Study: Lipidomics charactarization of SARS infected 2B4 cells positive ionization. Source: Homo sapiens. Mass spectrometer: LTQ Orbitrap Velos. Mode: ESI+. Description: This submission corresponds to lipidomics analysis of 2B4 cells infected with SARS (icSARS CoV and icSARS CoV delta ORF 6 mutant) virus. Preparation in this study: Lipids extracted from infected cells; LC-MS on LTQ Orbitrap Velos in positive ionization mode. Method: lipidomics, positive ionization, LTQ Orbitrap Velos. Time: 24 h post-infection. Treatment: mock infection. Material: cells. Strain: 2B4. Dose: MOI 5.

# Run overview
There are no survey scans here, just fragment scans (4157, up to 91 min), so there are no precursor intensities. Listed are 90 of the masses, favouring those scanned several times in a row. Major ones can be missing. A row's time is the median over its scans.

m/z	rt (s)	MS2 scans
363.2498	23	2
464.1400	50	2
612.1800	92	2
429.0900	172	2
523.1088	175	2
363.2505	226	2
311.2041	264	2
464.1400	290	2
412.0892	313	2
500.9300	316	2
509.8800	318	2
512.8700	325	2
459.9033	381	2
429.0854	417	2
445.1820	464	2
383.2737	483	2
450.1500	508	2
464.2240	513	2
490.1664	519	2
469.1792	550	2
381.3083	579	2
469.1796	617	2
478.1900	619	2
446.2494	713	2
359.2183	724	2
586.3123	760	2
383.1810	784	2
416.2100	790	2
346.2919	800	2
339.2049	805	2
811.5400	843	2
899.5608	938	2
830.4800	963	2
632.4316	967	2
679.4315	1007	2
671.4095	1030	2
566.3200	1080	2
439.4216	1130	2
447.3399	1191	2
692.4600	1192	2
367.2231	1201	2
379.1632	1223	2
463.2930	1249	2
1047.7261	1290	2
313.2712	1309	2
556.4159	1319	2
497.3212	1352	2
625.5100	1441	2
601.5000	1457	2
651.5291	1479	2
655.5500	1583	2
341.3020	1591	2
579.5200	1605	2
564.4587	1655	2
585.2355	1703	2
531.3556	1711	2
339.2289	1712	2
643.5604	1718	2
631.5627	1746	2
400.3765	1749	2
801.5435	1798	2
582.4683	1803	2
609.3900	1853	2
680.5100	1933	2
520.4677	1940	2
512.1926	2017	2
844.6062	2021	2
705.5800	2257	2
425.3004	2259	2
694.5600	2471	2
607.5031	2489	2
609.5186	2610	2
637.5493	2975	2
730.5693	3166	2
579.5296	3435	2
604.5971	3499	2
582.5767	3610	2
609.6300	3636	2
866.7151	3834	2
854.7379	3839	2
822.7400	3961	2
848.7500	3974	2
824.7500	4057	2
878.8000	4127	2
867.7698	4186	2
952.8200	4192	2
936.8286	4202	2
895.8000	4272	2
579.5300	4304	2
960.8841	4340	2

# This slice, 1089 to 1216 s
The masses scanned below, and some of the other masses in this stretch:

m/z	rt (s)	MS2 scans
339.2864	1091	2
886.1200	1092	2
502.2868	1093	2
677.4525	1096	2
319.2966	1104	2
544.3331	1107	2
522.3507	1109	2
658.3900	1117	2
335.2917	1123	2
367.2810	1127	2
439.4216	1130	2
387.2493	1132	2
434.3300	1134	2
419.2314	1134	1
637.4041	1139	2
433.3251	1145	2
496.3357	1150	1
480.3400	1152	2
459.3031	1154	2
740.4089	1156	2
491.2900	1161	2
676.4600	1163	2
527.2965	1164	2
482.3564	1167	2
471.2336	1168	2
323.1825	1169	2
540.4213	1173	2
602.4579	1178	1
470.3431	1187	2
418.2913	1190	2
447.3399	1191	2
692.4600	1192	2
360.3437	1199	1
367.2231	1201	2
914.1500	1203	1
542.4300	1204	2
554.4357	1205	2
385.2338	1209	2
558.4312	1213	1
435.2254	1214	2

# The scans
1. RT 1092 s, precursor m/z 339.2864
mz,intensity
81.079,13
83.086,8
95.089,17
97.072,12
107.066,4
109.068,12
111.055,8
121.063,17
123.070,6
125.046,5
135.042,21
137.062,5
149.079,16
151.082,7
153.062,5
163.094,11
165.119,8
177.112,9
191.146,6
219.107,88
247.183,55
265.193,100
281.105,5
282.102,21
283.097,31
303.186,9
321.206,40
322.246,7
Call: The ion is C21H39O3+. This scan alone may not settle the call. Much of the strong signal is not assigned to this ion.

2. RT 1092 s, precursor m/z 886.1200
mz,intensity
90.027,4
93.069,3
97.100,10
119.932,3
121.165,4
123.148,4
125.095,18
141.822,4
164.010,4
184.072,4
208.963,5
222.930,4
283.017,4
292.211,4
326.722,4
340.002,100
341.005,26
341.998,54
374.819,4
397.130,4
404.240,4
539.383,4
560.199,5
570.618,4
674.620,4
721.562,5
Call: Small ions: 125.095 C8H13O+, 97.100 C7H13+. No formula scored well. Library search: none.

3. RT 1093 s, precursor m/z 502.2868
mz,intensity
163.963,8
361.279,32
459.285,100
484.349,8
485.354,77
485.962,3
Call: Ion formula probably C23H46NNaO7P+. This scan alone may not settle the call.

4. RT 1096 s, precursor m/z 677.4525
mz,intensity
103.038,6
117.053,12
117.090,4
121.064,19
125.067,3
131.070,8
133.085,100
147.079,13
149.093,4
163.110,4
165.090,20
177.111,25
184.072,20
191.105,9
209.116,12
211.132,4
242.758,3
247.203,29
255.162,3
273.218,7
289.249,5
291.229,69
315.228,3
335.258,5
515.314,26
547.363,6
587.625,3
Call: Small ions: 133.085 C6H13O3+, 131.070 C6H11O3+, 121.064 C8H9O+, 117.053 C5H9O3+, 103.038 C4H7O3+. Ranked ion formulas (unconfirmed): C34H65N2O11+ 0.39. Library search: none.

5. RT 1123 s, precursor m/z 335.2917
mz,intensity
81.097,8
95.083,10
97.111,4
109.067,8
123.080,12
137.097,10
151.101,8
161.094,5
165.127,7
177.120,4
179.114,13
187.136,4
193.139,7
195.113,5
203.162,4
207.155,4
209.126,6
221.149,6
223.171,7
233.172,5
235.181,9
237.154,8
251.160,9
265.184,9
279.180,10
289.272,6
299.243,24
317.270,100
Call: The ion is C22H39O2+. This scan alone may not settle the call. Much of the strong signal is not assigned to this ion.

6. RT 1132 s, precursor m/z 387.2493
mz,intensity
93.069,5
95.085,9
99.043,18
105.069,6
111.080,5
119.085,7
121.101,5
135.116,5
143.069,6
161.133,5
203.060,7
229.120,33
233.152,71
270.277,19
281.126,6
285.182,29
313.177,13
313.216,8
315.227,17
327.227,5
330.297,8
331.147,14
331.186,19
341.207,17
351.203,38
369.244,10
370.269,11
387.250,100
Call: Likely formula C24H34O4 ([M+H]+, ion C24H35O4+). (p = 0.71).
Peak formulas, by exact mass:
93.069 = C7H9+
95.085 = C7H11+
99.043 = C5H7O2+
105.069 = C8H9+
111.080 = C7H11O+
119.085 = C9H11+
121.101 = C9H13+
135.116 = C10H15+
143.069 = C7H11O3+
229.120 = C15H17O2+
233.152 = C15H21O2+
285.182 = C19H25O2+
313.177 = C20H25O3+
387.250 = precursor

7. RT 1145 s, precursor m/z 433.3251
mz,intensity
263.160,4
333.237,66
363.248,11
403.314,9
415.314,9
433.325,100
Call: Losses from the precursor: H2O to 415.314, CH2O to 403.314. Ranked ion formulas (unconfirmed): C25H46NaO4+ 0.33; C22H45N2O6+ 0.12. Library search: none.

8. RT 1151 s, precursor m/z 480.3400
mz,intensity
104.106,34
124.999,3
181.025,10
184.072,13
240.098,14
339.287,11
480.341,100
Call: Likely formula C24H50NO6P ([M+H]+, ion C24H51NO6P+). (p = 0.95). Likely class: Glycerophospholipids.
Peak formulas, by exact mass:
104.106 = C5H14NO+
124.999 = C2H6O4P+
181.025 = C5H10O5P+
184.072 = C5H15NO4P+
240.098 = C8H19NO5P+
339.287 = C21H39O3+
480.341 = precursor

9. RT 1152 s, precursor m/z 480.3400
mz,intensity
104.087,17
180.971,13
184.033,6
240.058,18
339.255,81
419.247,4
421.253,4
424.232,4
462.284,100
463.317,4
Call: The ion is C24H51NO6P+. This scan alone may not settle the call.

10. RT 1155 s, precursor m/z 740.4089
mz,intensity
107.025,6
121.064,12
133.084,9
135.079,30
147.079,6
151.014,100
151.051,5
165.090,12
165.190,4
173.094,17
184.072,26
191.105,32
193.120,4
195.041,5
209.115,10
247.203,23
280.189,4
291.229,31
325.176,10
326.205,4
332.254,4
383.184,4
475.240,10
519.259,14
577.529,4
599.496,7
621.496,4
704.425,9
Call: Small ions: 135.079 C9H11O+, 121.064 C8H9O+. No formula scored well. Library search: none.

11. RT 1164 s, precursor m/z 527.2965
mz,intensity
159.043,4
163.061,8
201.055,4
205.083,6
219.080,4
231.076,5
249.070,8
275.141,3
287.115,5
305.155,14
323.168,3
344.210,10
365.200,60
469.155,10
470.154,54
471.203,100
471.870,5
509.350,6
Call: Ion formula probably C31H43O7+. This scan alone may not settle the call. Much of the strong signal is not assigned to this ion.

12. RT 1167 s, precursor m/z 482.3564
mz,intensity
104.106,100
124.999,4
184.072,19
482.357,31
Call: Likely the lipid LPC O-16:0 (C24H52NO6P, [M+H]+). (p = 0.84).
Peak formulas, by exact mass:
104.106 = C5H14NO+
184.072 = C5H15NO4P+
482.357 = precursor

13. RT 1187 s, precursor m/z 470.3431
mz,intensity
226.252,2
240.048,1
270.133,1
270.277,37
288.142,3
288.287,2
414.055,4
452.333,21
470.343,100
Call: Best formula C26H47NO6 as [M+H]+; not identified further.
Peak formulas, by exact mass:
226.252 = C15H32N+
270.277 = C17H36NO+
288.142 = C13H22NO6+
288.287 = C17H38NO2+
452.333 = C26H46NO5+
470.343 = precursor

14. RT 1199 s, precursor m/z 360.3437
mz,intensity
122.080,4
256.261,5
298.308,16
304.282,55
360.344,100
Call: The ion is C21H46NO3+. (p = 0.92).
Candidates for C21H45NO3 [M+H]+, with the chance of each:
CCCCCCCCCCCCCCCCC[N+]([O-])(CCO)CCO (in silico) 0.12
other 0.88
Peak formulas, by exact mass:
122.080 = C4H12NO3+
256.261 = C16H34NO+
298.308 = C19H40NO+
304.282 = C17H38NO3+
360.344 = precursor

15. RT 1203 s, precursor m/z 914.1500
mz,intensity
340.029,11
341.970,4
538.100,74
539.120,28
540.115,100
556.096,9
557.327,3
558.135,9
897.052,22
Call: Ion formula probably C30H43N7O18P3S+. (p = 0.55).
Candidates for C30H42N7O18P3S [M+H]+, with the chance of each:
Coumaroyl-CoA, CC(C)(COP(=O)(O)OP(=O)(O)OCC1OC(n2cnc3c(N)ncnc32)C(O)C1OP(=O)(O)O)C(O)C(=O)NCCC(=O)NCCSC(=O)C=Cc1ccc(O)cc1 0.32
other 0.68

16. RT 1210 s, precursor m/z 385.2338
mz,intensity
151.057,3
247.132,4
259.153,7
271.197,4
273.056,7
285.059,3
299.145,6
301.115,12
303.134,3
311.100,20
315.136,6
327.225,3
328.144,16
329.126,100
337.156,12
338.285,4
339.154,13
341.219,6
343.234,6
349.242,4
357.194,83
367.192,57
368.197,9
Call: The ion is C24H33O4+. This scan alone may not settle the call. Much of the strong signal is not assigned to this ion.

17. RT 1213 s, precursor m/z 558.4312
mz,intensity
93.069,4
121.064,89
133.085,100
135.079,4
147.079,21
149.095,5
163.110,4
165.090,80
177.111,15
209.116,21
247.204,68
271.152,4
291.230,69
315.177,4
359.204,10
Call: Likely formula C31H56O7 ([M+NH4]+, ion C31H60NO7+). (p = 0.93).
Peak formulas, by exact mass:
93.069 = C7H9+
121.064 = C8H9O+
147.079 = C10H11O+
149.095 = C10H13O+
163.110 = C11H15O+
165.090 = C10H13O2+
209.116 = C12H17O3+
247.204 = C17H27O+
271.152 = C14H23O5+
291.230 = C19H31O2+
359.204 = C18H31O7+

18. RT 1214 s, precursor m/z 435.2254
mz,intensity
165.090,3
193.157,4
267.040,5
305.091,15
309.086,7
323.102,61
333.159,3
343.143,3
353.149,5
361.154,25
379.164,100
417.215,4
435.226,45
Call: Losses from the precursor: C4H8 to 379.164. Ranked ion formulas (unconfirmed): C24H36O5P+ 0.47. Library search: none.

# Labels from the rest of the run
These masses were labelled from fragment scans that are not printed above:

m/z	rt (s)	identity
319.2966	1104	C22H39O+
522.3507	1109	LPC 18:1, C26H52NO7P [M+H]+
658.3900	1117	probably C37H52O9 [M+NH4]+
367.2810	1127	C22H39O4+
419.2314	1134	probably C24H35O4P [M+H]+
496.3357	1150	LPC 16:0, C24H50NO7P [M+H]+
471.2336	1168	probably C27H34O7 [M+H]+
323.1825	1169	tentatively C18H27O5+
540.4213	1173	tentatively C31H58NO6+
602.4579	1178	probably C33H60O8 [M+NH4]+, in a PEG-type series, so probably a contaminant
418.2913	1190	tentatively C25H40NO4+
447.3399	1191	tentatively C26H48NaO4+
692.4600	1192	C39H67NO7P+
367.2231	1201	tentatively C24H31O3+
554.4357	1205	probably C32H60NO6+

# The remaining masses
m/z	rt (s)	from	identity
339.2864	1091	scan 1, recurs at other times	probably C21H39O3+ (the spectrum may be mixed) (perhaps background, or a peak's tail)
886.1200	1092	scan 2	unknown
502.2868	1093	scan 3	tentatively C23H46NNaO7P+
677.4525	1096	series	likely a PEG-type polymer or detergent, one of a series with steps of C2H4O
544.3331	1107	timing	probably [M+Na]+ of the molecule that gives 522.3507 (LPC 18:1)
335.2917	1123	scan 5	probably C22H39O2+ (the spectrum may be mixed)
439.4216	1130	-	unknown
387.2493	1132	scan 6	probably C24H34O4 [M+H]+
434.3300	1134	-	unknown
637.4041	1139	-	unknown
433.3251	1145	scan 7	unknown
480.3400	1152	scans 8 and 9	probably C24H50NO6P [M+H]+
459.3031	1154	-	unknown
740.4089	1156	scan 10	unknown
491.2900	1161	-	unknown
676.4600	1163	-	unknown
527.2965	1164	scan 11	tentatively C31H43O7+ (the spectrum may be mixed)
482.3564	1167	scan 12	likely LPC O-16:0, C24H52NO6P [M+H]+
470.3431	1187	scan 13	probably C26H47NO6 [M+H]+
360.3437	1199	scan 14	C21H46NO3+
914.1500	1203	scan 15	tentatively C30H43N7O18P3S+
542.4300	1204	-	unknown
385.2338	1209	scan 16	probably C24H33O4+ (the spectrum may be mixed)
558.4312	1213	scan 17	probably C31H56O7 [M+NH4]+, in a PEG-type series, so probably a contaminant
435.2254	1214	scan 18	unknown

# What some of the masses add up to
- At 1109 s, 2 masses probably come from one molecule, LPC 18:1 (C26H52NO7P): 522.3507 [M+H]+ and 544.3331 [M+Na]+.